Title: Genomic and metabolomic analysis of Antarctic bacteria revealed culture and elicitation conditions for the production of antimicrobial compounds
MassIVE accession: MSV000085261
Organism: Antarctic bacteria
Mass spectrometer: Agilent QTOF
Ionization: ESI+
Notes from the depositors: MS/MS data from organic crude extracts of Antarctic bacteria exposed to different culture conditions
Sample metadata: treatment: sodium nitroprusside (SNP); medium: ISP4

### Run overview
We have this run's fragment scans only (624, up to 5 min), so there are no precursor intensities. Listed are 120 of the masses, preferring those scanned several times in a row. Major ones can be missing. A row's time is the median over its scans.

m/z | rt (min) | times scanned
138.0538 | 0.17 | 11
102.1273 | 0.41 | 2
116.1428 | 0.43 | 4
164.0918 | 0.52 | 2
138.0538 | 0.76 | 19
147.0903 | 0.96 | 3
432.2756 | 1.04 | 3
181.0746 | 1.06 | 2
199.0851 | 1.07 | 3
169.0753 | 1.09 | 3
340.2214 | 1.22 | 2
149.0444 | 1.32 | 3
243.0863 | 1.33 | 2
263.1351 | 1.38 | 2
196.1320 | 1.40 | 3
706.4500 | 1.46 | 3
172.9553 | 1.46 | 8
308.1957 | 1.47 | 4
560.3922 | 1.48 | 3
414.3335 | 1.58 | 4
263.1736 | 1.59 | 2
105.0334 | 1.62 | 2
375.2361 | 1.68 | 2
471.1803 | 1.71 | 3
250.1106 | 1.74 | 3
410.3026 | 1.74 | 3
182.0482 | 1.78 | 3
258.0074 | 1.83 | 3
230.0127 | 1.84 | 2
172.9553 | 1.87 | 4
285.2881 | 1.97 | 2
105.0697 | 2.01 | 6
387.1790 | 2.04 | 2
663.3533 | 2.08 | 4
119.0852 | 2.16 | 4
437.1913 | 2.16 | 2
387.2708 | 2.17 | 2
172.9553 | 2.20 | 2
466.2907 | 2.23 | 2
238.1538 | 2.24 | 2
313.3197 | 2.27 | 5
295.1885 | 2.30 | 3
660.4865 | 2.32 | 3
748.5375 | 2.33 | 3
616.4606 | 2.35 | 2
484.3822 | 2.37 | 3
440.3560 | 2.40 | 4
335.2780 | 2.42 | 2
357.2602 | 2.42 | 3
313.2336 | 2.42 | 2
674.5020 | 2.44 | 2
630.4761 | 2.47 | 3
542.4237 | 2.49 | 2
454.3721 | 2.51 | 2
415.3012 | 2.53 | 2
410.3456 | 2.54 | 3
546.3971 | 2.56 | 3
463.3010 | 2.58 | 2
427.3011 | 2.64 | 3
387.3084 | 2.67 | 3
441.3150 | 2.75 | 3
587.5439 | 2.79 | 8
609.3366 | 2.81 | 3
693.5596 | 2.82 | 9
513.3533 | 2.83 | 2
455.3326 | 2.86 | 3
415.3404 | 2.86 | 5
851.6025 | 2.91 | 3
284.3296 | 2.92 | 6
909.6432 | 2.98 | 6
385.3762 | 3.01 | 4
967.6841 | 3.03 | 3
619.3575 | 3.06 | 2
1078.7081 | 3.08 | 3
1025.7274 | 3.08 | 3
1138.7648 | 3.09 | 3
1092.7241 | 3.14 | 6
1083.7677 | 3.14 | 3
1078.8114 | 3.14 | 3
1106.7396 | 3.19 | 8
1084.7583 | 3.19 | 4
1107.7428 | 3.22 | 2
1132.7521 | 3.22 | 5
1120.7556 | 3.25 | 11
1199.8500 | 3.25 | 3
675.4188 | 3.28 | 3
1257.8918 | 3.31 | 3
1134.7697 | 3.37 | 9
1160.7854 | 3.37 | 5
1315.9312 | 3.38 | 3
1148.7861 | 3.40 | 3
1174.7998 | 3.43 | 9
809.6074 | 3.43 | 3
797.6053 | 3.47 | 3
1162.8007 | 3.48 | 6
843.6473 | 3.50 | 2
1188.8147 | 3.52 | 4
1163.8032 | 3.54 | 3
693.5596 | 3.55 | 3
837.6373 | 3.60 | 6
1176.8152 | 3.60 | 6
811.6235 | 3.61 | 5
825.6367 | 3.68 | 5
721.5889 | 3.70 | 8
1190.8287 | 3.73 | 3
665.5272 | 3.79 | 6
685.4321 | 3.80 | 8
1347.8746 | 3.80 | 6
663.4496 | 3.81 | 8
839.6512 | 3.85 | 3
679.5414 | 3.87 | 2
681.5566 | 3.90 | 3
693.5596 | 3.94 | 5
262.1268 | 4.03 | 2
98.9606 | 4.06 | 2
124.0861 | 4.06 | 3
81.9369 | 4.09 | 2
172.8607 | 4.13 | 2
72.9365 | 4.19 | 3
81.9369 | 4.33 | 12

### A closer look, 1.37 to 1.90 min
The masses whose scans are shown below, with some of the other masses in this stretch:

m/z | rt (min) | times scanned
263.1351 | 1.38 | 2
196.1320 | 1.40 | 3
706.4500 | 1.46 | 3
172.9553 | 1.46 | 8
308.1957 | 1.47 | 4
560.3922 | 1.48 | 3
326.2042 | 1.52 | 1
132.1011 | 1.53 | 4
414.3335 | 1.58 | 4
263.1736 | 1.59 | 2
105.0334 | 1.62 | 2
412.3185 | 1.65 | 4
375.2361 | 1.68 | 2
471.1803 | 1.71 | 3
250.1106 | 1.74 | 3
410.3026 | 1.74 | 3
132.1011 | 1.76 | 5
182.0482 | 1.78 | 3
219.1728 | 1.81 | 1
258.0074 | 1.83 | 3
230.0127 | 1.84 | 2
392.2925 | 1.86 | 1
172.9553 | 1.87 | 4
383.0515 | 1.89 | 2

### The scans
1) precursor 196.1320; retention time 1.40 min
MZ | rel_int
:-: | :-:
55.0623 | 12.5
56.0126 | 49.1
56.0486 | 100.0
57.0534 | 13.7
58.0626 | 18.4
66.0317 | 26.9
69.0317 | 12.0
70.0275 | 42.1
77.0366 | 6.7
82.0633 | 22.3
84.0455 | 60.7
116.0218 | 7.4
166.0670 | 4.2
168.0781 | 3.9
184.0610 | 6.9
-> Ion formula C11H18NO2+; adduct and structure open. Confidence 1.00.
Fragment ions:
- 56.0126 C2H2NO+ (C9H16O lost)
- 56.0486 C3H6N+ (C8H12O2 lost)
- 69.0317 C4H5O+ (C7H13NO lost)
- 70.0275 C3H4NO+ (C8H14O lost)
- 82.0633 C5H8N+ (C6H10O2 lost)
- 84.0455 C4H6NO+ (C7H12O lost)

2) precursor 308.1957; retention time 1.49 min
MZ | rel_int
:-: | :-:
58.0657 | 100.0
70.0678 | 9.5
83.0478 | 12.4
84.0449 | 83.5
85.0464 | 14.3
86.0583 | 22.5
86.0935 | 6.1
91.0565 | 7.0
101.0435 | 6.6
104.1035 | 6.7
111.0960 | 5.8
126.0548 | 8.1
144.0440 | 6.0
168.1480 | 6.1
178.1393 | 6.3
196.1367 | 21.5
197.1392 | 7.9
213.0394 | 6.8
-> Best ion formula, uncertain: C16H26N3O3+. Confidence 0.70.
Fragment ions:
- 58.0657 C3H8N+
- 84.0449 C4H6NO+
- 86.0583 C4H8NO+
- 126.0548 C6H8NO2+ (C10H18N2O lost)
- 144.0440 C9H6NO+
- 168.1480 C9H18N3+ (C7H8O3 lost)

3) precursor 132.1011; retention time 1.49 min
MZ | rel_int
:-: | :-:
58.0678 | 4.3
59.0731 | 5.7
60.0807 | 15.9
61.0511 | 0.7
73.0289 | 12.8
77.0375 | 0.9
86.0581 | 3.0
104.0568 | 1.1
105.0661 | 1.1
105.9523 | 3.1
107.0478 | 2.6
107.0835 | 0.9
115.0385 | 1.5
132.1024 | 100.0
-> [M+H]+ of C6H13NO2; probably Beta-alanine betaine, C[N+](C)(C)CCC(=O)[O-] or a near isomer. Confidence 0.72. Likely class: Organonitrogen compounds. This scan alone may not settle the call.
Fragment ions:
- 60.0807 C3H10N+ protonated trimethylamine
- 73.0289 C3H5O2+ (C3H9N lost)
- 132.1024 precursor

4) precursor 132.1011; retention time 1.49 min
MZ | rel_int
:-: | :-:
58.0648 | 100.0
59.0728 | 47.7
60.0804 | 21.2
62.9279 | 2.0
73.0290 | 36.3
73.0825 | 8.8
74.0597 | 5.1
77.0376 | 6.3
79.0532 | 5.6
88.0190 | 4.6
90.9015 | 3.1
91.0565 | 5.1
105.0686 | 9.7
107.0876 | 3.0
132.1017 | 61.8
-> Ion formula C6H14NO2+; adduct and structure open. Confidence 1.00. Likely class: Organonitrogen compounds.
Ranked candidates for C6H13NO2 [M+H]+:
- Beta-alanine betaine, C[N+](C)(C)CCC(=O)[O-] 0.44
- something else 0.56
Fragment ions:
- 58.0648 C3H8N+ (C3H6O2 lost)
- 60.0804 C3H10N+ (C3H4O2 lost)
- 73.0290 C3H5O2+ (C3H9N lost)
- 74.0597 C3H8NO+ (C3H6O lost)
- 79.0532 C6H7+ (2 H2O + NH3 lost)
- 132.1017 precursor

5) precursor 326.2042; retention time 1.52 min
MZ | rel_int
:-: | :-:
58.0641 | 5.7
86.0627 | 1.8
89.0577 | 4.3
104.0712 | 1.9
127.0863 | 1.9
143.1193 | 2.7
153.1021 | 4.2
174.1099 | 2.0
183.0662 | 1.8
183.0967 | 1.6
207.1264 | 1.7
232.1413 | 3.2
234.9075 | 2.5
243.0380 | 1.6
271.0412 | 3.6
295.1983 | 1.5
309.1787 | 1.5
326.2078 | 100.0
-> Mass differences fit NH3 to 309.1787. Formula candidates: C16H28N3O4+, score 0.81. If right, neutral C16H27N3O4, [M+H]+. Assuming C16H28N3O4+: fragment formulas: 309.1787 C16H25N2O4+, 183.0662 C9H11O4+, 153.1021 C8H13N2O+, 127.0863 C6H11N2O+, 104.0712 C4H10NO2+, 58.0641 C3H8N+.

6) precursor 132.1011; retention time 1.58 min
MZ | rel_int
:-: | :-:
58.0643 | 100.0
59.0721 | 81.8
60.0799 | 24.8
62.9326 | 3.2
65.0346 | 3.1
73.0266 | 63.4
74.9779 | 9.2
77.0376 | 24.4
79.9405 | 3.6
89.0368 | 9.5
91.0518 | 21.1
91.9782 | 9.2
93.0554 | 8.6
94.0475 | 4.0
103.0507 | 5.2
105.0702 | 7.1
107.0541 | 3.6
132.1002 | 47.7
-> Likely formula C6H13NO2 ([M+H]+, ion C6H14NO2+). Confidence 0.87.
Ranked candidates for C6H13NO2 [M+H]+:
- Beta-alanine betaine, C[N+](C)(C)CCC(=O)[O-] 0.54
- something else 0.46
Fragment ions:
- 58.0643 C3H8N+ (C3H6O2 lost)
- 60.0799 C3H10N+ (C3H4O2 lost)
- 73.0266 C3H5O2+ (C3H9N lost)
- 132.1002 precursor

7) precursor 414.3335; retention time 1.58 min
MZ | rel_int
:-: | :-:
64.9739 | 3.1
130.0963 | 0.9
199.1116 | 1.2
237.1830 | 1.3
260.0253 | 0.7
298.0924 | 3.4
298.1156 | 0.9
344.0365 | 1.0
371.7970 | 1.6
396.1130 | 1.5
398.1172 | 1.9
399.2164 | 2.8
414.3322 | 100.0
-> Best ion formula, uncertain: C27H44NO2+. This scan alone may not settle the call.

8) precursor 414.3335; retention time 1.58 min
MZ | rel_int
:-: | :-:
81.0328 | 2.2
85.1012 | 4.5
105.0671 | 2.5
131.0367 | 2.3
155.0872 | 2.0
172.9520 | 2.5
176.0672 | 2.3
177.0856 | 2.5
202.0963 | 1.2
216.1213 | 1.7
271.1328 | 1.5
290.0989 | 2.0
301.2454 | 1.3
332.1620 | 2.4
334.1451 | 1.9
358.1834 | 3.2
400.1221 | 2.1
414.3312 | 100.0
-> Ion formula C27H44NO2+; adduct and structure open. This scan alone may not settle the call.

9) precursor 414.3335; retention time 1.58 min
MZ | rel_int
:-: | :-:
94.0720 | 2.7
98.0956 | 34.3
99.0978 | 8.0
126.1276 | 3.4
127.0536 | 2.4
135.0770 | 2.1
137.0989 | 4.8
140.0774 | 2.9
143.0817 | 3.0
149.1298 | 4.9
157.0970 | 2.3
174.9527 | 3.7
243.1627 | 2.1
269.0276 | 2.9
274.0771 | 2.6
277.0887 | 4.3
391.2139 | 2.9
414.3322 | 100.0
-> Best ion formula, uncertain: C27H44NO2+. Confidence 0.66.
Ranked candidates for C27H43NO2 [M+H]+:
- Veralkamine, CC1CCC(C(C)C2(C)C3=CCC4C(CC=C5CC(O)CCC54C)C3CC2O)NC1 0.21
- Petiline, CC1CCC(C(C)C2CCC3C4CC(=O)C5CC(O)CCC5(C)C4CCC23C)=NC1 0.05
- something else 0.74
Fragment ions:
- 98.0956 C6H12N+
- 126.1276 C8H16N+
- 127.0536 C10H7+
- 414.3322 precursor

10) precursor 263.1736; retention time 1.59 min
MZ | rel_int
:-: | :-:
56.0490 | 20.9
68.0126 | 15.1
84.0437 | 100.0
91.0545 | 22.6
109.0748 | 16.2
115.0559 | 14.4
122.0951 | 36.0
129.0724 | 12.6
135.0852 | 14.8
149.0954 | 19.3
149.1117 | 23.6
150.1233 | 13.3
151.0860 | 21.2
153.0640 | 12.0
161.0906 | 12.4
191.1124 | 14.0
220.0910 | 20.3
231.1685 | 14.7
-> Fragments with one fitting formula: 91.0545 C7H7+, 68.0126 C3H2NO+, 56.0490 C3H6N+. Often a marker: 91.0545 (benzyl or tropylium); isomers are possible. Formula candidates: C15H23N2O2+, score 0.27.

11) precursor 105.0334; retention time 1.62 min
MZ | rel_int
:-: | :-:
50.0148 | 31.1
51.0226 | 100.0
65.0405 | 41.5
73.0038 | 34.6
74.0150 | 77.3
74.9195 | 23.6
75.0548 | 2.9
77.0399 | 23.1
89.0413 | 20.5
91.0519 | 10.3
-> Best ion formula, uncertain: C7H5O+. This scan alone may not settle the call. Confidence 0.68.
Fragment ions:
- 51.0226 C4H3+ (C3H2O lost)
- 77.0399 C6H5+ (CO lost)

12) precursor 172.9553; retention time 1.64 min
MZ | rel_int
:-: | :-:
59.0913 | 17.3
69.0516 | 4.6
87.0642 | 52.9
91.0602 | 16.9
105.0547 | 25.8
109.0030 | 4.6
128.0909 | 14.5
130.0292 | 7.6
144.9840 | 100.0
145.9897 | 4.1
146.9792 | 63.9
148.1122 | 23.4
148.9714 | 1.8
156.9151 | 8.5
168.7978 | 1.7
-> Reads as inorganic or metal-containing ion. This scan alone may not settle the call. Confidence 0.78.

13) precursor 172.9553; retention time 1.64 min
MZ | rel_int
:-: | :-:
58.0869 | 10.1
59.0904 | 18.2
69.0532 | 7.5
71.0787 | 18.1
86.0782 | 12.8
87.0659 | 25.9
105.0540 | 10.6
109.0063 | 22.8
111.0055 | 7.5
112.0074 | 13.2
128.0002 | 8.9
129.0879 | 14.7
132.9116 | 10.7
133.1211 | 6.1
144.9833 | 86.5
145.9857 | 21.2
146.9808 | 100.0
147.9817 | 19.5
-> Reads as inorganic or metal-containing ion. Confidence 0.80.

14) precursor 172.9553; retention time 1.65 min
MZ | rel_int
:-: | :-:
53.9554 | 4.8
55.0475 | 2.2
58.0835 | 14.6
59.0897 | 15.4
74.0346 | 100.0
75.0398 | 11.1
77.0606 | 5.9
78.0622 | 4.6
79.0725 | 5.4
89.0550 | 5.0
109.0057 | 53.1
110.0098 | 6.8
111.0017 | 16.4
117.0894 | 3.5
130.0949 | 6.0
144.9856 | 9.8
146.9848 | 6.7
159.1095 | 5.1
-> Reads as inorganic or metal-containing ion. This scan alone may not settle the call. Confidence 0.78.

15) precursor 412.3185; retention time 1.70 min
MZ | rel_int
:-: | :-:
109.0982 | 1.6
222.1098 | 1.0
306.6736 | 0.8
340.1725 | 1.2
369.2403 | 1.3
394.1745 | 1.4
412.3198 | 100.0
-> Ion formula C27H42NO2+; adduct and structure open. This scan alone may not settle the call.

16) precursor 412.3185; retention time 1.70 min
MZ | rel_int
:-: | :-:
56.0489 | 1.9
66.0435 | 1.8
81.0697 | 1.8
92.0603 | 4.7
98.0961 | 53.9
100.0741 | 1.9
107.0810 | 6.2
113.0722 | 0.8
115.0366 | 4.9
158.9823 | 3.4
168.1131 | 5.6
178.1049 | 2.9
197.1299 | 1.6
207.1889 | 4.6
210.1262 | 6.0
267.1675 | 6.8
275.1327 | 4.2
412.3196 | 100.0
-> Ion formula C27H42NO2+; adduct and structure open. This scan alone may not settle the call. Confidence 0.90.
Fragment ions:
- 98.0961 C6H12N+
- 210.1262 C15H16N+
- 412.3196 precursor

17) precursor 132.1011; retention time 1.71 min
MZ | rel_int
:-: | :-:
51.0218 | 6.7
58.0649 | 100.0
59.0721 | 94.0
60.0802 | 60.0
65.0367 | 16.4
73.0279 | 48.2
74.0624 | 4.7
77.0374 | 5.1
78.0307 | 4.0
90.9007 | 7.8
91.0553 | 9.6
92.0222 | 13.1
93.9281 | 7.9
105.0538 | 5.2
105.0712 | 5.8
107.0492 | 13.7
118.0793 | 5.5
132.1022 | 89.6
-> Likely formula C6H13NO2 ([M+H]+, ion C6H14NO2+). Confidence 0.88.
Ranked candidates for C6H13NO2 [M+H]+:
- Beta-alanine betaine, C[N+](C)(C)CCC(=O)[O-] 0.54
- something else 0.46
Fragment ions:
- 51.0218 C4H3+
- 58.0649 C3H8N+ (C3H6O2 lost)
- 60.0802 C3H10N+ (C3H4O2 lost)
- 65.0367 C5H5+
- 73.0279 C3H5O2+ (C3H9N lost)
- 132.1022 precursor

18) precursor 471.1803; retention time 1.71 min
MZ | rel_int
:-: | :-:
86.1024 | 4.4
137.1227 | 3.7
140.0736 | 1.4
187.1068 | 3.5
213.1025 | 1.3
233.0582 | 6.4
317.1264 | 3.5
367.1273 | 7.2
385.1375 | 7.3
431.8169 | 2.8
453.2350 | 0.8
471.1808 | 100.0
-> Ion formula C20H32NaO11+; adduct and structure open. This scan alone may not settle the call.

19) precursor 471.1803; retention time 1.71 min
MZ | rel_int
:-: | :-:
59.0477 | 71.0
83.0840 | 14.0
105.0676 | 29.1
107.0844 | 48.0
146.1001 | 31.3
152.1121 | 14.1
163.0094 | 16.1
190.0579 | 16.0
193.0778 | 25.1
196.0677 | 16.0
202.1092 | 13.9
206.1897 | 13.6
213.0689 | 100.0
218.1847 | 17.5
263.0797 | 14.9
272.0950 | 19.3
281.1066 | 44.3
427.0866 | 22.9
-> [M+Na]+ of C20H32O11, probably CC(O)CC(=O)OC(C)CC(=O)OC(C)CC(=O)OC(C)CC(=O)OC(C)CC(=O)O. Confidence 0.73. Likely class: Carboxylic acids and derivatives. This scan alone may not settle the call.
Ranked candidates for C20H32O11 [M+Na]+:
- CC(O)CC(=O)OC(C)CC(=O)OC(C)CC(=O)OC(C)CC(=O)OC(C)CC(=O)O 0.73
- something else 0.27
Fragment ions:
- 59.0477 C3H7O+
- 83.0840 C6H11+

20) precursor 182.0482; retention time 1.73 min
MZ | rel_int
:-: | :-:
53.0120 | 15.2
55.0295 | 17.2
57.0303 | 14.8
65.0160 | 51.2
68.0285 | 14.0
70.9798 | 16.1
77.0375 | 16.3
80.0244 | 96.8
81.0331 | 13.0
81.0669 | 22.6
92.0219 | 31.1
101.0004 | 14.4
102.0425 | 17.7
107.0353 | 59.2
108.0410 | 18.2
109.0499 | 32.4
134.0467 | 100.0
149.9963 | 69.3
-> Likely formula C6H7N5S ([M+H]+, ion C6H8N5S+). Confidence 0.95.
Ranked candidates for C6H7N5S [M+H]+:
- 6-Methylthioguanine, CSc1nc(N)nc2[nH]cnc12 0.16
- 2-methylsulfanyl-7H-purin-6-amine, CSc1nc(N)c2[nH]cnc2n1 0.12
- something else 0.72
Fragment ions:
- 53.0120 C2HN2+ (C4H7N3S lost)
- 55.0295 C2H3N2+ (C4H5N3S lost)
- 80.0244 C3H2N3+ (C3H6N2S lost)
- 107.0353 C4H3N4+ (C2H5NS lost)
- 109.0499 C4H5N4+ (C2H3NS lost)
- 134.0467 C5H4N5+ (CH4S lost)

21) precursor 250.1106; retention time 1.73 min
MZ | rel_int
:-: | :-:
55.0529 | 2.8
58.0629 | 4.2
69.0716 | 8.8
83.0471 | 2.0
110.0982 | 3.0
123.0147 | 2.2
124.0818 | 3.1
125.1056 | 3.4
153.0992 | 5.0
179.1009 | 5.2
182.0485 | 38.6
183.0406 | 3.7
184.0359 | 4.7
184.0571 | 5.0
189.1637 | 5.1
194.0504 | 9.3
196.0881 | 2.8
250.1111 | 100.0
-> Likely formula C11H15N5S ([M+H]+, ion C11H16N5S+). Confidence 0.88. Likely class: Imidazopyrimidines. This scan alone may not settle the call.
Ranked candidates for C11H15N5S [M+H]+:
- N-(3-methylbut-2-enyl)-2-methylsulfanyl-7H-purin-6-amine, CSc1nc(NCC=C(C)C)c2[nH]cnc2n1 0.22
- something else 0.78
Fragment ions:
- 55.0529 C4H7+ (C7H9N5S lost)
- 125.1056 C7H13N2+ (C4H3N3S lost)
- 182.0485 C6H8N5S+ (C5H8 lost)
- 194.0504 C7H8N5S+ (C4H8 lost)
- 196.0881 C9H14N3S+ (C2H2N2 lost)
- 250.1111 precursor

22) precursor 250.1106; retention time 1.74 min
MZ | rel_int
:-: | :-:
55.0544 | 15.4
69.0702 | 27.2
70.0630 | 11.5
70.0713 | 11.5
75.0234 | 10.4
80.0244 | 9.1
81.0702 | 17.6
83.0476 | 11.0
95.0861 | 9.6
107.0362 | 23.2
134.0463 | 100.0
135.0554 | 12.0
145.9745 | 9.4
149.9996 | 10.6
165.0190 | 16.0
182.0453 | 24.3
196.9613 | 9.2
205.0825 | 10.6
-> Best ion formula, uncertain: C11H16N5S+. Confidence 0.57.
Fragment ions:
- 55.0544 C4H7+ (C7H9N5S lost)
- 69.0702 C5H9+ (C6H7N5S lost)
- 80.0244 C3H2N3+ (C8H14N2S lost)
- 81.0702 C6H9+ (C5H7N5S lost)
- 95.0861 C7H11+ (C4H5N5S lost)
- 107.0362 C4H3N4+ (C7H13NS lost)
- 134.0463 C5H4N5+ (C6H12S lost)

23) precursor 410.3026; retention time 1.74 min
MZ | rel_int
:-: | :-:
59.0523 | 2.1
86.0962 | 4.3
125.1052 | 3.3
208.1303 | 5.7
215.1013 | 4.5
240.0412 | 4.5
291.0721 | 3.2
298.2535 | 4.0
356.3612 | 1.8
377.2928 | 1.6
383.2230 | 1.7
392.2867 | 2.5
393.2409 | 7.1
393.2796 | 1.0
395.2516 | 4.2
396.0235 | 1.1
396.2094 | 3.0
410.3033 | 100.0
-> Ion formula C27H40NO2+; adduct and structure open. This scan alone may not settle the call.

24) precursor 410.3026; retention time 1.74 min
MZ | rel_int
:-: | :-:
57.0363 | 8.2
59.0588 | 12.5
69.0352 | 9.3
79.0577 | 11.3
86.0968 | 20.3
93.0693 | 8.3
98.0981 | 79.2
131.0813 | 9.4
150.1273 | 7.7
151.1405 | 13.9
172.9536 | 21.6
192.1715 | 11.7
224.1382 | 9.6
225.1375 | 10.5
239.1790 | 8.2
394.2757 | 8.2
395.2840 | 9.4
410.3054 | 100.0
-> Ion formula C27H40NO2+; adduct and structure open. This scan alone may not settle the call. Much of the strong signal is not assigned to this ion.

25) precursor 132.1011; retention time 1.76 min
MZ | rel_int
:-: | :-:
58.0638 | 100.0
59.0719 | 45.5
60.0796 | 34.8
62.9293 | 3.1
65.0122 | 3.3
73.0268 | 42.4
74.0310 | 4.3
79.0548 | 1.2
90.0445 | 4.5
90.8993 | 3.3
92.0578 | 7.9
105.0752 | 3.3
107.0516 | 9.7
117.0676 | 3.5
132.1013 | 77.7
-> Ion formula C6H14NO2+; adduct and structure open. Confidence 1.00. Likely class: Organonitrogen compounds.
Ranked candidates for C6H13NO2 [M+H]+:
- Beta-alanine betaine, C[N+](C)(C)CCC(=O)[O-] 0.44
- something else 0.56
Fragment ions:
- 58.0638 C3H8N+ (C3H6O2 lost)
- 60.0796 C3H10N+ (C3H4O2 lost)
- 73.0268 C3H5O2+ (C3H9N lost)
- 132.1013 precursor

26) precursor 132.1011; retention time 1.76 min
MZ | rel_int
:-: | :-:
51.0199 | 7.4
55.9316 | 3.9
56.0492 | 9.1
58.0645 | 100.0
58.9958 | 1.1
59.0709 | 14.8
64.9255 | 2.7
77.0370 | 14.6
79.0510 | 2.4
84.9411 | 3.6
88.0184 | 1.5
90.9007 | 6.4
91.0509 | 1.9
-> Ion formula C6H14NO2+; adduct and structure open. This scan alone may not settle the call. Confidence 0.98.
Ranked candidates:
- Alanine betaine, CC(C(=O)[O-])[N+](C)(C)C as [M+H]+ 0.26
- (2-methoxy-2-oxoethyl)-trimethylazanium, COC(=O)C[N+](C)(C)C as [M]+ 0.05
- Beta-alanine betaine, C[N+](C)(C)CCC(=O)[O-] as [M+H]+ 0.04
- (3-hydroxy-2-oxopropyl)-trimethylazanium, C[N+](C)(C)CC(=O)CO as [M]+ 0.03
- something else 0.62
Fragment ions:
- 56.0492 C3H6N+ (C3H8O2 lost)
- 58.0645 C3H8N+ (C3H6O2 lost)

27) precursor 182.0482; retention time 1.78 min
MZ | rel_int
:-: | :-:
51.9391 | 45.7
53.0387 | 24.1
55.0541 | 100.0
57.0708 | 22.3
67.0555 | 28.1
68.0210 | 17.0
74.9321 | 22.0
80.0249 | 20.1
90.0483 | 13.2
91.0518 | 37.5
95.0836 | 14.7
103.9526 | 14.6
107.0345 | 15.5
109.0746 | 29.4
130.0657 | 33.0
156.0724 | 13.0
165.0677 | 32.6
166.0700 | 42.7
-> Best ion formula, uncertain: C6H8N5S+. This scan alone may not settle the call. Much of the strong signal is not assigned to this ion.

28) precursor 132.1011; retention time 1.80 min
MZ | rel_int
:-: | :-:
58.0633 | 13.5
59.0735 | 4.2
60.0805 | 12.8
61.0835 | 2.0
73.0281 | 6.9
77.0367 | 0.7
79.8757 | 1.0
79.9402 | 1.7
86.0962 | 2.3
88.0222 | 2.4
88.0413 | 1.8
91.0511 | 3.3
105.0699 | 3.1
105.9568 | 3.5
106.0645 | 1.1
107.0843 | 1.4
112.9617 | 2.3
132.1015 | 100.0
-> Ion formula C6H14NO2+; adduct and structure open. Confidence 1.00.
Ranked candidates:
- (2-hydroxy-3-oxopropyl)-trimethylazanium, C[N+](C)(C)CC(O)C=O as [M]+ 0.18
- Beta-alanine betaine, C[N+](C)(C)CCC(=O)[O-] as [M+H]+ 0.14
- something else 0.68
Fragment ions:
- 58.0633 C3H8N+ (C3H6O2 lost)
- 60.0805 C3H10N+ (C3H4O2 lost)
- 73.0281 C3H5O2+ (C3H9N lost)
- 86.0962 C5H12N+ (CH2O2 lost)
- 132.1015 precursor

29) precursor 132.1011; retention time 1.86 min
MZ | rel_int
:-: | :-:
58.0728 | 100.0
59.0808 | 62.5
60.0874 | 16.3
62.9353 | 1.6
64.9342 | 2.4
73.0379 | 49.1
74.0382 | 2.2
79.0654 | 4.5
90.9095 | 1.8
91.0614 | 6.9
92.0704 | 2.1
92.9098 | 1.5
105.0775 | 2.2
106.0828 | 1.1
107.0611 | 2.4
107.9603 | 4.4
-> Ion formula C6H14NO2+; adduct and structure open. Much of the strong signal is not assigned to this ion.

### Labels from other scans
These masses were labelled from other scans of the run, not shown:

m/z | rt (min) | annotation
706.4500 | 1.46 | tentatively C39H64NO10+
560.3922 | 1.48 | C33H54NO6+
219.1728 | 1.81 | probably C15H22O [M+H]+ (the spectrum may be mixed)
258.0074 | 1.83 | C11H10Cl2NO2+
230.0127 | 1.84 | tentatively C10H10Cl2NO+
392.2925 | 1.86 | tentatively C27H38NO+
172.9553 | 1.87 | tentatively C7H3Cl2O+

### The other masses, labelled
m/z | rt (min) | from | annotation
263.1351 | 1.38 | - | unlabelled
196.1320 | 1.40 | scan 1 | C11H18NO2+
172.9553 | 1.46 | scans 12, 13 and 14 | probably an inorganic or metal-containing ion
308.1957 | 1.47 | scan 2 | tentatively C16H26N3O3+
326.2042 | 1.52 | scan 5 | unlabelled
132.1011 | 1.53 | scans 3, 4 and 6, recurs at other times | likely Beta-alanine betaine or an isomer, C6H13NO2 [M+H]+ (perhaps background, or a peak's tail)
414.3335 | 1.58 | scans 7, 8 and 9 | tentatively C27H44NO2+
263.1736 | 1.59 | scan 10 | unlabelled
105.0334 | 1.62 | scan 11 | tentatively C7H5O+
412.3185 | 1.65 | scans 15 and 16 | probably C27H42NO2+
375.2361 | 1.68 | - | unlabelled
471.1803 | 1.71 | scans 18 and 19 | likely CC(O)CC(=O)OC(C)CC(=O)OC(C)CC(=O)OC(C)CC(=O)OC(C)CC(=O)O, C20H32O11 [M+Na]+
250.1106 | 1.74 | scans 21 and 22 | probably C11H15N5S [M+H]+
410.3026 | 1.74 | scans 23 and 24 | probably C27H40NO2+
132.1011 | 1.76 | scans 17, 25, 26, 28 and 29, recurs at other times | probably C6H13NO2 [M+H]+ (perhaps background, or a peak's tail)
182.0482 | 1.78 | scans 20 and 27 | probably C6H7N5S [M+H]+
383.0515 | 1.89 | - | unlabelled